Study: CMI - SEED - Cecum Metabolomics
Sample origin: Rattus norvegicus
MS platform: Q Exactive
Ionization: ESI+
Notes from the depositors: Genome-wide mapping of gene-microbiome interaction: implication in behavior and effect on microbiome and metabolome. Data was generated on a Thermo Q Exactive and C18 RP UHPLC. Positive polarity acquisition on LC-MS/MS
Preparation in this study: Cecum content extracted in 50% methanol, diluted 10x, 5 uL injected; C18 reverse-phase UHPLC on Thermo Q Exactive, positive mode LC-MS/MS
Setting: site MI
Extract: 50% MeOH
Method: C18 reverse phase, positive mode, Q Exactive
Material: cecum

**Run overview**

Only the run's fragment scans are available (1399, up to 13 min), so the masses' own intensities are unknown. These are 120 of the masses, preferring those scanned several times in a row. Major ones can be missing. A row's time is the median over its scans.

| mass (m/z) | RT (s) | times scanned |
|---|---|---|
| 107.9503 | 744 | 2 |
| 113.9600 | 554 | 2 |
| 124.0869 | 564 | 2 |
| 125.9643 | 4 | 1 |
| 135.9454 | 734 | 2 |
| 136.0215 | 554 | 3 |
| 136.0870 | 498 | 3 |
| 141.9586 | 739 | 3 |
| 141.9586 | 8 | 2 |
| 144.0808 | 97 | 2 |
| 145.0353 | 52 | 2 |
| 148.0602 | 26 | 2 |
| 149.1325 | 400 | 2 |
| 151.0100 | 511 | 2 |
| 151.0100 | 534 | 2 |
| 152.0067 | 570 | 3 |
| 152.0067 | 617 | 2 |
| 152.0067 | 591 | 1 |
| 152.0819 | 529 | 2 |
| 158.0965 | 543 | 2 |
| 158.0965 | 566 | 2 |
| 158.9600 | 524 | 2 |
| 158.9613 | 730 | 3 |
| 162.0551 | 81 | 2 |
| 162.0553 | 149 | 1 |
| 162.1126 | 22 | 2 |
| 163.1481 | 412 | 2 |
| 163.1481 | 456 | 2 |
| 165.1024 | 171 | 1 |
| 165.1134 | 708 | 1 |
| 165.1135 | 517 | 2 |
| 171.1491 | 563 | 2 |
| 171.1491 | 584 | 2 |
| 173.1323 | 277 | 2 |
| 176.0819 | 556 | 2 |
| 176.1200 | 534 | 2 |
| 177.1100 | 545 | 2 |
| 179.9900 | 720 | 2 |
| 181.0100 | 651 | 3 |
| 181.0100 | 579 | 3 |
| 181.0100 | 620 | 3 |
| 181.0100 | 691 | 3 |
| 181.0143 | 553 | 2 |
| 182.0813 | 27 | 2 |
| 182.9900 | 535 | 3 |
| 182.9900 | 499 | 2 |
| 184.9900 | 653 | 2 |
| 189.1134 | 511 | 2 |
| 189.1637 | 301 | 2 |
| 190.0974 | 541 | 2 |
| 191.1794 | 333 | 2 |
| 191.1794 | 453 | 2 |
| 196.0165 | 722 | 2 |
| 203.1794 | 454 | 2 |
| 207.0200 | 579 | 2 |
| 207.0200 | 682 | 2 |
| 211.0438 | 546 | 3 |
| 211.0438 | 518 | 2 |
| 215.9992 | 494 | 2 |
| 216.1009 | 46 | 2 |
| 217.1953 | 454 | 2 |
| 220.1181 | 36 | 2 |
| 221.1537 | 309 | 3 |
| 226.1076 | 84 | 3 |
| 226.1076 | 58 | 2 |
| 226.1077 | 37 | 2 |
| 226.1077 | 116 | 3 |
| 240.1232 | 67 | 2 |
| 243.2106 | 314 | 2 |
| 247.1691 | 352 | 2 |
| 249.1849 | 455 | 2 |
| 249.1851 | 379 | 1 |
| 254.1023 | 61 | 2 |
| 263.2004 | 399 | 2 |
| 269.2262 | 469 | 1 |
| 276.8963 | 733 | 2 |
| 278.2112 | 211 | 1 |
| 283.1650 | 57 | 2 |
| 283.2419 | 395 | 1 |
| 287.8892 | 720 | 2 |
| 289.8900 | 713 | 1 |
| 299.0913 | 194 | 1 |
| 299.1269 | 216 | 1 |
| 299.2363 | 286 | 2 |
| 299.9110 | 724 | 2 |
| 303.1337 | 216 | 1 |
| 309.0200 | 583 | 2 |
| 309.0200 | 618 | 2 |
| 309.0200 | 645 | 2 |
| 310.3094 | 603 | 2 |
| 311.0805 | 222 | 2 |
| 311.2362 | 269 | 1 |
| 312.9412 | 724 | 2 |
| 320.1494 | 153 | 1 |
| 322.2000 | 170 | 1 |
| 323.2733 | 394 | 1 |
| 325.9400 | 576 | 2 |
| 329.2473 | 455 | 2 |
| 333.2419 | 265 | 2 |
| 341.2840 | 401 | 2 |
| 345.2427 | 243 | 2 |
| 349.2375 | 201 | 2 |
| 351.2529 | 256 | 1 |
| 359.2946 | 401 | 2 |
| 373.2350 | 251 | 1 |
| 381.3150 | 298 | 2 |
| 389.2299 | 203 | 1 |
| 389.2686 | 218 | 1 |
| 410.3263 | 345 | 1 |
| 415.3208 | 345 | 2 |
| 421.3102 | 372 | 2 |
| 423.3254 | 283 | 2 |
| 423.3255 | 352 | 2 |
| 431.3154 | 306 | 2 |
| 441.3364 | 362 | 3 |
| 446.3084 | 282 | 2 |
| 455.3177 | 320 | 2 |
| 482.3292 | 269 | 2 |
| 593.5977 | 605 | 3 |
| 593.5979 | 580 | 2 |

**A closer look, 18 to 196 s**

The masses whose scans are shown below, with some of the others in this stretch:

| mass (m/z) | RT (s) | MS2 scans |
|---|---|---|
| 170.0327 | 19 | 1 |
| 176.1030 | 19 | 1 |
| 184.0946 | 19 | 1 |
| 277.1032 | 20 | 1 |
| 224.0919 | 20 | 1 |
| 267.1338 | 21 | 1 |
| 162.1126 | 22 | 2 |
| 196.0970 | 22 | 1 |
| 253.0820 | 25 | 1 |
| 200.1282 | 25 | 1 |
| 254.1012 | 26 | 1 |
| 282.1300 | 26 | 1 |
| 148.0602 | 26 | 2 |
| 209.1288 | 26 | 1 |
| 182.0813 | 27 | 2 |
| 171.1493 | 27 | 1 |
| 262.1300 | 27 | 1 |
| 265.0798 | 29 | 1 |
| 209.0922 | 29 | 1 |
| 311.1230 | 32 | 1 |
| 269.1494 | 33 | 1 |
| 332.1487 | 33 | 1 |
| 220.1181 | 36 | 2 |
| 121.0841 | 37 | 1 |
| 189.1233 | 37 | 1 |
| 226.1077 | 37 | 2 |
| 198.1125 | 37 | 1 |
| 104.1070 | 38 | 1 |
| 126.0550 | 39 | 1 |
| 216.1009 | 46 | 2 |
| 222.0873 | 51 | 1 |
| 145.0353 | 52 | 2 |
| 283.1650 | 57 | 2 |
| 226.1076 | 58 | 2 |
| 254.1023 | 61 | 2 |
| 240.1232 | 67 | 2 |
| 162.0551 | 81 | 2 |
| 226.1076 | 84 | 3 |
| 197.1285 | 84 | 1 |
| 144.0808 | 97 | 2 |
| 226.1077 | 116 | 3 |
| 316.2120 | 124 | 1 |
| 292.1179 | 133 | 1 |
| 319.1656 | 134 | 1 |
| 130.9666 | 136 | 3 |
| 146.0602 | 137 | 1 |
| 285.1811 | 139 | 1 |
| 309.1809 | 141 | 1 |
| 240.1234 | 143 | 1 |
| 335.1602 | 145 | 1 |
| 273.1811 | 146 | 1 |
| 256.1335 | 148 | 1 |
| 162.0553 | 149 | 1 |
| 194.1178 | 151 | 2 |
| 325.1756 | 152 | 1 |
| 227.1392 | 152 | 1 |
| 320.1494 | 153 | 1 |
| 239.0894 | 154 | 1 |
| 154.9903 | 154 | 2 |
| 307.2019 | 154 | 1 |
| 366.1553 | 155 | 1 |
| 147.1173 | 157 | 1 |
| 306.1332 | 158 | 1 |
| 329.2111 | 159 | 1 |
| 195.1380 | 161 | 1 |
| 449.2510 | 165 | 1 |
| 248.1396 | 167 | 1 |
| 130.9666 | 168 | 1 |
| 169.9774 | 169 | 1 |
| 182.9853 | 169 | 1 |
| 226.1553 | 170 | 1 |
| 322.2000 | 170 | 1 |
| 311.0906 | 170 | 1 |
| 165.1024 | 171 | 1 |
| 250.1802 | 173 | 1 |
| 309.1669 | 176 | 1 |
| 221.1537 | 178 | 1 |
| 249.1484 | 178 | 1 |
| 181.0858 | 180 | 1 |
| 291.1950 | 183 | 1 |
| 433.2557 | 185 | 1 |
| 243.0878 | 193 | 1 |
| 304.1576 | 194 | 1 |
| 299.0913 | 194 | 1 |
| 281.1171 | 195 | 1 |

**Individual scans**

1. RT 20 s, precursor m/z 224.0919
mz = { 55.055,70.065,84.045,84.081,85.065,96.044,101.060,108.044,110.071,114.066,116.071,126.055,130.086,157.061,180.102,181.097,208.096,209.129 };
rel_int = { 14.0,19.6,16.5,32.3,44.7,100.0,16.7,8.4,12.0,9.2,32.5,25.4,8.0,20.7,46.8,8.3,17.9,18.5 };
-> Ion formula C11H14NO4+; adduct and structure open. Confidence 0.93.
Peak assignments: 180.102 C10H14NO2+ (CO2 lost) | 126.055 C6H8NO2+ (C5H6O2 lost) | 116.071 C5H10NO2+ (C6H4O2 lost) | 108.044 C6H6NO+ (C5H8O3 lost) | 101.060 C5H9O2+ (C6H5NO2 lost) | 96.044 C5H6NO+ (C6H8O3 lost) | 85.065 C5H9O+ (C6H5NO3 lost) | 84.081 C5H10N+ (C6H4O4 lost) | 84.045 C4H6NO+ (C7H8O3 lost) | 70.065 C4H8N+ (C7H6O4 lost) | 55.055 C4H7+ (C7H7NO4 lost)

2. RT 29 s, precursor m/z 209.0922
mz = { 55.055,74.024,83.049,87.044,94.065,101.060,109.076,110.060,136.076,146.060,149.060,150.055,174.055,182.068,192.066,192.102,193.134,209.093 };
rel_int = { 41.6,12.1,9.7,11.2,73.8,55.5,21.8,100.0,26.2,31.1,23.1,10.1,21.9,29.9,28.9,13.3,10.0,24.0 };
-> C10H12N2O3, seen as [M+H]+; assigned to Kynurenine, Nc1ccccc1C(=O)CC(N)C(=O)O. Confidence 0.92.
Structure candidates for C10H12N2O3 [M+H]+, most likely first: Kynurenine, Nc1ccccc1C(=O)CC(N)C(=O)O, p=0.92 | not listed, p=0.08
Peak assignments: 209.093 precursor | 192.066 C10H10NO3+ (NH3 lost) | 174.055 C10H8NO2+ (H2O + NH3 lost) | 150.055 C8H8NO2+ (C2H5NO lost) | 149.060 C9H9O2+ (CH4N2O lost) | 146.060 C9H8NO+ (CH5NO2 lost) | 136.076 C8H10NO+ (piece *CC(=O)c1ccccc1N) | 110.060 C6H8NO+ (C4H5NO2 lost) | 109.076 C6H9N2+ (C4H4O3 lost) | 101.060 C5H9O2+ (C5H4N2O lost) | 94.065 C6H8N+ (piece *c1ccccc1N) | 87.044 C4H7O2+ (C6H6N2O lost) | 83.049 C5H7O+ (C5H6N2O2 lost) | 74.024 C2H4NO2+ (C8H9NO lost) | 55.055 C4H7+ (C6H6N2O3 lost)

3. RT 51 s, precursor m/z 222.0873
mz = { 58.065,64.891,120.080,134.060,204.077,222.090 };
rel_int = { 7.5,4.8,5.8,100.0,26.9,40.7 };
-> Tentative composition C10H12N3O3+. Confidence 0.64.
Peak assignments: 222.090 precursor | 204.077 C10H10N3O2+ (H2O lost) | 134.060 C8H8NO+ (C2H4N2O2 lost) | 120.080 C8H10N+ (C2H2N2O3 lost) | 58.065 C3H8N+ (C7H4N2O3 lost)

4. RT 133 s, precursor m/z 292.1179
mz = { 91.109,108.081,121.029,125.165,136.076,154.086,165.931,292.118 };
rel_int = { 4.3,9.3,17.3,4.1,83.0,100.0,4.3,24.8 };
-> Ion formula C15H18NO5+; adduct and structure open. Confidence 0.99. Class: Benzene and substituted derivatives.
Peak assignments: 292.118 precursor | 154.086 C8H12NO2+ (C7H6O3 lost) | 136.076 C8H10NO+ (C7H8O4 lost) | 121.029 C7H5O2+ (C8H13NO3 lost) | 108.081 C7H10N+ (C8H8O5 lost)

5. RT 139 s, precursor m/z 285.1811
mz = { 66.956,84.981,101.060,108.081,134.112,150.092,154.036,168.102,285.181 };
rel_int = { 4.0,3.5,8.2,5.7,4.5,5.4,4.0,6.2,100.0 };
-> Ion C14H25N2O4+, likely [M+H]+ of C14H24N2O4; structure open. This scan alone may not settle the call. Confidence 0.78.
Peak assignments: 285.181 precursor | 168.102 C9H14NO2+ (C5H11NO2 lost) | 150.092 C9H12NO+ (C5H13NO3 lost) | 108.081 C7H10N+ (C7H15NO4 lost) | 101.060 C5H9O2+ (C9H16N2O2 lost)

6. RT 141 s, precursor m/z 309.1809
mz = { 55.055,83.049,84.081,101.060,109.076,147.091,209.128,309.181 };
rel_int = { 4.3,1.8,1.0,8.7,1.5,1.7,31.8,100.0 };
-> Tentative composition C16H25N2O4+. Confidence 0.58.
Peak assignments: 309.181 precursor | 209.128 C11H17N2O2+ (C5H8O2 lost) | 147.091 C9H11N2+ (C7H14O4 lost) | 109.076 C6H9N2+ | 101.060 C5H9O2+ | 83.049 C5H7O+ | 55.055 C4H7+

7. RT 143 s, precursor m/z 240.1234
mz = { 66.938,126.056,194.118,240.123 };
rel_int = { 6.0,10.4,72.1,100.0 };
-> Ion C12H18NO4+, likely [M+H]+ of C12H17NO4; structure open. Confidence 0.81. Class: Carboxylic acids and derivatives.
Structure candidates for C12H17NO4 [M+H]+, most likely first: CCC(C(=O)O)N1C(=O)C2CCCCC2C1=O, p=0.35 | not listed, p=0.65
Peak assignments: 240.123 precursor | 194.118 C11H16NO2+ (CH2O2 lost) | 126.056 C6H8NO2+ (C6H10O2 lost)

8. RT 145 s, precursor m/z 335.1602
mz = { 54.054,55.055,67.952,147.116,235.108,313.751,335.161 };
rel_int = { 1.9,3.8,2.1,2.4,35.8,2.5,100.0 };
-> Ion C17H23N2O5+, likely [M+H]+ of C17H22N2O5; structure open. This scan alone may not settle the call. Confidence 0.77.
Peak assignments: 335.161 precursor | 235.108 C12H15N2O3+ (C5H8O2 lost) | 147.116 C11H15+ (C6H8N2O5 lost) | 55.055 C4H7+

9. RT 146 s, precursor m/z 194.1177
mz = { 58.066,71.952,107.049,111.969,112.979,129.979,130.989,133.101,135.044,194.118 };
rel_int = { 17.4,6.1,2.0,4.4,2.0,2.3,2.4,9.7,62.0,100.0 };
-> [M]+ of C11H16NO2; a weak lead is (4-carboxyphenyl)methyl-trimethylazanium, C[N+](C)(C)Cc1ccc(C(=O)O)cc1 or something close to it. Confidence 0.52.
Structure candidates for C11H16NO2 [M]+, most likely first: (4-carboxyphenyl)methyl-trimethylazanium, C[N+](C)(C)Cc1ccc(C(=O)O)cc1, p=0.34 | (3-carboxyphenyl)methyl-trimethylazanium, C[N+](C)(C)Cc1cccc(C(=O)O)c1, p=0.06 | not listed, p=0.60
Peak assignments: 194.118 precursor | 135.044 C8H7O2+ (C3H9N lost) | 133.101 C10H13+ (CH3NO2 lost) | 58.066 C3H8N+ (C8H8O2 lost)

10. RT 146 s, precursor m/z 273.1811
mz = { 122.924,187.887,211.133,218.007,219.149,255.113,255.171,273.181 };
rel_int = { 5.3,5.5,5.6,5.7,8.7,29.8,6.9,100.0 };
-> Tentative composition C13H25N2O4+. This scan alone may not settle the call.

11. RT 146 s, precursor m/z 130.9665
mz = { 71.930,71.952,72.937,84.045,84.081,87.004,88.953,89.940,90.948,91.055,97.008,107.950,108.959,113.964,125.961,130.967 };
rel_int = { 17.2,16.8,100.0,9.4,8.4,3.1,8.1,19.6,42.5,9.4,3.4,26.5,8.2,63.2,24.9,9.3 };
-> Likely inorganic or metal-containing ion. Confidence 0.80.

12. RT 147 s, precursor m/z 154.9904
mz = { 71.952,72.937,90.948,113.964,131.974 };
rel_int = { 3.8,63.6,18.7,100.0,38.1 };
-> Likely inorganic or metal-containing ion. Confidence 0.80.

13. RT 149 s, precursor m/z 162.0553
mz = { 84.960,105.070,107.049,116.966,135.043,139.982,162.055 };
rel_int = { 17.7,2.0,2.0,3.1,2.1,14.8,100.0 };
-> Tentative composition C9H8NO2+.

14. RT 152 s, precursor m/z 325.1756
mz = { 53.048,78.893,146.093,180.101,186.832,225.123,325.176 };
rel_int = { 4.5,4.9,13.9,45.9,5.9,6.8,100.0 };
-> Tentative composition C16H25N2O5+. This scan alone may not settle the call. Confidence 0.77.
Peak assignments: 325.176 precursor | 225.123 C11H17N2O3+ (C5H8O2 lost) | 180.101 C10H14NO2+ (C6H11NO3 lost)

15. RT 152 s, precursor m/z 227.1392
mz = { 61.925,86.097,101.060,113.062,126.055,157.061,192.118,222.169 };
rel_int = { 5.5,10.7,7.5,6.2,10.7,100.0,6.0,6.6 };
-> Ion C11H19N2O3+, likely [M+H]+ of C11H18N2O3; structure open. Confidence 0.80.
Structure candidates for C11H18N2O3 [M+H]+, most likely first: Amobarbital, CCC1(CCC(C)C)C(=O)N=C(O)NC1=O, p=0.14 | not listed, p=0.86
Peak assignments: 157.061 C6H9N2O3+ (C5H10 lost) | 126.055 C6H8NO2+ (C5H11NO lost) | 101.060 C5H9O2+ (C6H10N2O lost) | 86.097 C5H12N+ (C6H7NO3 lost)

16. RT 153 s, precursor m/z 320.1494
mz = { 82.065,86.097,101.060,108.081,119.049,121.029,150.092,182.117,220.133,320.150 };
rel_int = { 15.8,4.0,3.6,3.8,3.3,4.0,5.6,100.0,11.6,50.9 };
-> [M+H]+ of C17H21NO5; a weak lead is COC(=O)C1C(OC(=O)c2cccc(O)c2)CC2CCC1N2C or something close to it. Confidence 0.51. Class: Benzene and substituted derivatives.
Structure candidates for C17H21NO5 [M+H]+, most likely first: COC(=O)C1C(OC(=O)c2cccc(O)c2)CC2CCC1N2C, p=0.33 | COC(=O)C1C(OC(=O)c2ccc(O)cc2)CC2CCC1N2C, p=0.26 | not listed, p=0.41
Peak assignments: 320.150 precursor | 220.133 C13H18NO2+ (C4H4O3 lost) | 182.117 C10H16NO2+ (C7H6O3 lost) | 150.092 C9H12NO+ (C8H10O4 lost) | 82.065 C5H8N+

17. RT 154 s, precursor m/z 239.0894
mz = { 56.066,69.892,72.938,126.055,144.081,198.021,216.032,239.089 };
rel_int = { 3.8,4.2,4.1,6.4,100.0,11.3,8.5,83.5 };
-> Fragments with one fitting formula: 144.081 C10H10N+.

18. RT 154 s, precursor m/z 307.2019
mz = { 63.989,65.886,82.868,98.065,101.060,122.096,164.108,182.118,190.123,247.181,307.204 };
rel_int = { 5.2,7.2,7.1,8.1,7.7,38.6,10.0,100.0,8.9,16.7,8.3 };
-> Tentative composition C17H27N2O3+. Confidence 0.51.
Peak assignments: 307.204 precursor | 247.181 C15H23N2O+ (C2H4O2 lost) | 190.123 C12H16NO+ (C5H11NO2 lost) | 182.118 C10H16NO2+ (C7H11NO lost) | 164.108 C10H14NO+ (C7H13NO2 lost) | 122.096 C8H12N+ (C9H15NO3 lost) | 101.060 C5H9O2+

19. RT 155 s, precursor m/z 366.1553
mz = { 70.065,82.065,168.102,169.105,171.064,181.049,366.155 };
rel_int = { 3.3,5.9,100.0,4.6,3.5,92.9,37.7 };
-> Tentative composition C18H24NO7+. This scan alone may not settle the call. Confidence 0.75.
Peak assignments: 366.155 precursor | 181.049 C9H9O4+ (C9H15NO3 lost) | 168.102 C9H14NO2+ (C9H10O5 lost) | 82.065 C5H8N+

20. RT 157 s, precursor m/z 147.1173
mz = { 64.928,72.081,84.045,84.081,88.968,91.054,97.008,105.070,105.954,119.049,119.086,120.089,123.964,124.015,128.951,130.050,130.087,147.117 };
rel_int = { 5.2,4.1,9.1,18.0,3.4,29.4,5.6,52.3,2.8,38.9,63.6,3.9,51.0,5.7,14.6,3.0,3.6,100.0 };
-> Neutral losses: C2H4 to 119.086, C3H6 to 105.070, C4H8 to 91.054. Fragments with one fitting formula: 119.086 C9H11+, 105.070 C8H9+, 91.054 C7H7+. Possible markers: 91.054 (benzyl or tropylium).

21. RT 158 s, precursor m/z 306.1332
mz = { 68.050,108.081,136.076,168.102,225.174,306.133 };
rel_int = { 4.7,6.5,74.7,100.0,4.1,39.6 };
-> Ion C16H20NO5+, likely [M+H]+ of C16H19NO5; structure open. Confidence 1.00.
Structure candidates for C16H19NO5 [M+H]+, most likely first: COC(=O)C1C2CCC(CC1OC(=O)c1cccc(O)c1)N2 (in silico), p=0.11 | not listed, p=0.89
Peak assignments: 306.133 precursor | 168.102 C9H14NO2+ (C7H6O3 lost) | 136.076 C8H10NO+ (C8H10O4 lost) | 108.081 C7H10N+ (C9H10O5 lost) | 68.050 C4H6N+

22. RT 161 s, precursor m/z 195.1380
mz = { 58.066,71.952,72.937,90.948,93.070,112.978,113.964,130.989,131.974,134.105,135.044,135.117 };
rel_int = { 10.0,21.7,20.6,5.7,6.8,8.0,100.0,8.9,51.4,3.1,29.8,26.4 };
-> Ion C12H19O2+, likely [M+H]+ of C12H18O2; structure open. Much of the strong signal is not assigned to this ion.

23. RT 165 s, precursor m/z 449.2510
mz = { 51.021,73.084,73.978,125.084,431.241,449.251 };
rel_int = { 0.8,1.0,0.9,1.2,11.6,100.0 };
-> Tentative composition C23H38NaO7+. Confidence 0.81.
Peak assignments: 449.251 precursor | 431.241 C23H36NaO6+ (H2O lost)

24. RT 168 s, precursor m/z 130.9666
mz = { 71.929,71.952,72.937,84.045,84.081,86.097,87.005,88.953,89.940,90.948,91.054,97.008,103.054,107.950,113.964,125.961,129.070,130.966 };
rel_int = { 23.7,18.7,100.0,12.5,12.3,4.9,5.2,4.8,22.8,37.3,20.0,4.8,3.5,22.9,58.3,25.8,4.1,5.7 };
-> Likely inorganic or metal-containing ion. Confidence 0.80.

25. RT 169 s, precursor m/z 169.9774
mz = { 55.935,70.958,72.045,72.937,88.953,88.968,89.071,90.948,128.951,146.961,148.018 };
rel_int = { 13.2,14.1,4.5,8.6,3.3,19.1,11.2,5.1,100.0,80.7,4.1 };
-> Likely inorganic or metal-containing ion. Confidence 0.80.

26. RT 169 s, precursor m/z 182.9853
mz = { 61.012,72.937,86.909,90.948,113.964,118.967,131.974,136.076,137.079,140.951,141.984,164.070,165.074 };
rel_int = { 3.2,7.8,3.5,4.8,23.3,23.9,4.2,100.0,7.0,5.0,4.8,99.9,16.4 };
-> Likely inorganic or metal-containing ion. This scan alone may not settle the call. Confidence 0.78.

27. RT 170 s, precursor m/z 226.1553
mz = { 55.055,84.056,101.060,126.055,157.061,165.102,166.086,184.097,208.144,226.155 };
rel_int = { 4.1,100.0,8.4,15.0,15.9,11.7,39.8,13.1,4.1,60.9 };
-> Ranked ion formulas (unconfirmed): C11H20N3O2+, score 0.87. If C11H20N3O2+: assigned ions: 208.144 C11H18N3O+, 166.086 C9H12NO2+, 165.102 C9H13N2O+, 126.055 C6H8NO2+, 101.060 C5H9O2+, 84.056 C3H6N3+, 55.055 C4H7+.

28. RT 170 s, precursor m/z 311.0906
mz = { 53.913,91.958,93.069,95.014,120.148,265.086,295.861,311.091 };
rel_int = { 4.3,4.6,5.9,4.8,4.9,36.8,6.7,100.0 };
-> Tentative composition C18H15O5+. Confidence 0.65.
Peak assignments: 311.091 precursor | 265.086 C17H13O3+ (CH2O2 lost) | 93.069 C7H9+

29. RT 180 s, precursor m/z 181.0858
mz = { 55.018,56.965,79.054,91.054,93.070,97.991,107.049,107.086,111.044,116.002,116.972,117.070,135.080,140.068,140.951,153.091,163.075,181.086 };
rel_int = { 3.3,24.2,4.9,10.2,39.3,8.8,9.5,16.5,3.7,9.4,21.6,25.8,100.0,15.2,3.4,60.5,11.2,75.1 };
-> Ion formula C10H13O3+; adduct and structure open. Confidence 1.00.
Peak assignments: 181.086 precursor | 163.075 C10H11O2+ (H2O lost) | 153.091 C9H13O2+ (CO lost) | 135.080 C9H11O+ (CH2O2 lost) | 117.070 C9H9+ (CH2O2 + H2O lost) | 107.086 C8H11+ (C2H2O3 lost) | 107.049 C7H7O+ (C3H6O2 lost) | 93.070 C7H9+ (C3H4O3 lost) | 91.054 C7H7+ (C3H6O3 lost) | 79.054 C6H7+ (C4H6O3 lost)

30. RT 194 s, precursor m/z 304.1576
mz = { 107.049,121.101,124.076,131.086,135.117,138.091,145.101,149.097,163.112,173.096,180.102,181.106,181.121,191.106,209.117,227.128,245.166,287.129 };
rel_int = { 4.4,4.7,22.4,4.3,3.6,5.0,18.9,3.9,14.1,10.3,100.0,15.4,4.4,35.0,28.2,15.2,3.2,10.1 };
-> Ion formula C14H26NO4S+; adduct and structure open. Confidence 0.94.
Peak assignments: 227.128 C12H19O4+ (C2H7NS lost) | 209.117 C12H17O3+ | 191.106 C12H15O2+ | 180.102 C10H14NO2+ | 173.096 C12H13O+ | 163.112 C11H15O+ | 145.101 C11H13+ | 131.086 C10H11+ | 121.101 C9H13+ (C5H13NO4S lost) | 107.049 C7H7O+

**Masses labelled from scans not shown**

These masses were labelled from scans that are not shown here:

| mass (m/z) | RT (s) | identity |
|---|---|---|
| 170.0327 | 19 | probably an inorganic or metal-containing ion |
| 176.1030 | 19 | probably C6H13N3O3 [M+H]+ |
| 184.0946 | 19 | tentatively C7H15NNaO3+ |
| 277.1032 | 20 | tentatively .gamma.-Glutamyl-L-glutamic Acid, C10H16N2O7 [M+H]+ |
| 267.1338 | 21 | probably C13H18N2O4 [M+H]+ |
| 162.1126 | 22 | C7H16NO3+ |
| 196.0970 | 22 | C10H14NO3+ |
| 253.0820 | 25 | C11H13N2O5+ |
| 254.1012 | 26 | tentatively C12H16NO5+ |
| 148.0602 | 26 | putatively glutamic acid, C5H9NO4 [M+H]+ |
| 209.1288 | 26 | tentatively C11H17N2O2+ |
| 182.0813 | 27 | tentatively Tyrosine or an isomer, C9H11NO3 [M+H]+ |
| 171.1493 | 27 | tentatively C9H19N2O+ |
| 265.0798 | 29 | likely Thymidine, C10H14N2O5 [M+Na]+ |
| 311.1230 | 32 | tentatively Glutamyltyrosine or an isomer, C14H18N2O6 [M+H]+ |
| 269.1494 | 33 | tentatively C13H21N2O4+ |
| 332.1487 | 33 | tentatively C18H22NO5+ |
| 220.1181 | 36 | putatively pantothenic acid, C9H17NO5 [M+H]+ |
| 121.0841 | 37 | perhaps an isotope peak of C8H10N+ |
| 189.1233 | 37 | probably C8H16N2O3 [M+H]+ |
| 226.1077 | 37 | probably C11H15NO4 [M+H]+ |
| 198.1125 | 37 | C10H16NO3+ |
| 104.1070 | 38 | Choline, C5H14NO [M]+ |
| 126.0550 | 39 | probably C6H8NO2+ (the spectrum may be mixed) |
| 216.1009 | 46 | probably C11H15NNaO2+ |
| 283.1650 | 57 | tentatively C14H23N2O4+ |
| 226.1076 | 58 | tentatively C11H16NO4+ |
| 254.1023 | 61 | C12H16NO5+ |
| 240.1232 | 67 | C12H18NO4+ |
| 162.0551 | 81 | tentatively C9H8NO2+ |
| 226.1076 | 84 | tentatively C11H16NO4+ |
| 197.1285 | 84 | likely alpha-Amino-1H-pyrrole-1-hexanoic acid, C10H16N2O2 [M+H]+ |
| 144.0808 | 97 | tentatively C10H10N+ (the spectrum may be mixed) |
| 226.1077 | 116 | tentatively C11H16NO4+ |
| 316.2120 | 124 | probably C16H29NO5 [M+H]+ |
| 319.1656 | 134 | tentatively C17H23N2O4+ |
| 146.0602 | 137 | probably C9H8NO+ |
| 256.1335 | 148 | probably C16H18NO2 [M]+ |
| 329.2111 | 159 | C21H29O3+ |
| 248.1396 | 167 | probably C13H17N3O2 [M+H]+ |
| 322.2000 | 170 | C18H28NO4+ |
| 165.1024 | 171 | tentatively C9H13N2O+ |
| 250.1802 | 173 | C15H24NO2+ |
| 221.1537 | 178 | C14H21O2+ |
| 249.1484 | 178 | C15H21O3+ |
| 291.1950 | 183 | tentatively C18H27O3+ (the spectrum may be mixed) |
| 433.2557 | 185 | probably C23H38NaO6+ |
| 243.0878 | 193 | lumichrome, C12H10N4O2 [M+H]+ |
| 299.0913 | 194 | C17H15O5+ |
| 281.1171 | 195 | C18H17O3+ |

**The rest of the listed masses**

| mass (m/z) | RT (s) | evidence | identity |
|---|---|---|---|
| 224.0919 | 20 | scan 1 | C11H14NO4+ |
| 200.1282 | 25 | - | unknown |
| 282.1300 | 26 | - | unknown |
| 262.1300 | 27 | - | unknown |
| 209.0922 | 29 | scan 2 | Kynurenine, C10H12N2O3 [M+H]+ |
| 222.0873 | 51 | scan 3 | tentatively C10H12N3O3+ |
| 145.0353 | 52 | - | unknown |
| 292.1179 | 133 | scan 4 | C15H18NO5+ |
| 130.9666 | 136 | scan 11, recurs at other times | probably an inorganic or metal-containing ion (perhaps background, or a peak's tail) |
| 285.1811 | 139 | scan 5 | probably C14H24N2O4 [M+H]+ |
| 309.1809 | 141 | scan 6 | tentatively C16H25N2O4+ |
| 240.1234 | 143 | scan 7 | probably C12H17NO4 [M+H]+ |
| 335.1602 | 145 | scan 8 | probably C17H22N2O5 [M+H]+ |
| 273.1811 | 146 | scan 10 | tentatively C13H25N2O4+ |
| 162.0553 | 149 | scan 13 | tentatively C9H8NO2+ |
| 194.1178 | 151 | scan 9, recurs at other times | tentatively (4-carboxyphenyl)methyl-trimethylazanium or an isomer, C11H16NO2 [M]+, usually a lab contaminant (perhaps background, or a peak's tail) |
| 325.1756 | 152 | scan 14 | tentatively C16H25N2O5+ |
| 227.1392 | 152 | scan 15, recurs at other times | probably C11H18N2O3 [M+H]+ (perhaps background, or a peak's tail) |
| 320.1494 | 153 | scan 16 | tentatively COC(=O)C1C(OC(=O)c2cccc(O)c2)CC2CCC1N2C or an isomer, C17H21NO5 [M+H]+ |
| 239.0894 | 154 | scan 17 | unknown |
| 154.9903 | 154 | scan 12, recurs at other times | probably an inorganic or metal-containing ion (perhaps background, or a peak's tail) |
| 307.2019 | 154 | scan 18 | tentatively C17H27N2O3+ |
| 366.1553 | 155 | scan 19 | tentatively C18H24NO7+ |
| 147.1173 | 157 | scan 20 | unknown |
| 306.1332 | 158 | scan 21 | probably C16H19NO5 [M+H]+ |
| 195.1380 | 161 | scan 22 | probably C12H18O2 [M+H]+ (the spectrum may be mixed) |
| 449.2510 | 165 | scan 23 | tentatively C23H38NaO7+ |
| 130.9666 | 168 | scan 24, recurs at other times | probably an inorganic or metal-containing ion (perhaps background, or a peak's tail) |
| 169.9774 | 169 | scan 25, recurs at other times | probably an inorganic or metal-containing ion (perhaps background, or a peak's tail) |
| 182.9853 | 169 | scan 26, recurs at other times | probably an inorganic or metal-containing ion (perhaps background, or a peak's tail) |
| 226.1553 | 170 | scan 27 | unknown |
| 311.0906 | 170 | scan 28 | tentatively C18H15O5+ |
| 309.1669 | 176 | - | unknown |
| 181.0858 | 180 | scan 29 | C10H13O3+ |
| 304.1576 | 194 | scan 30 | C14H26NO4S+ |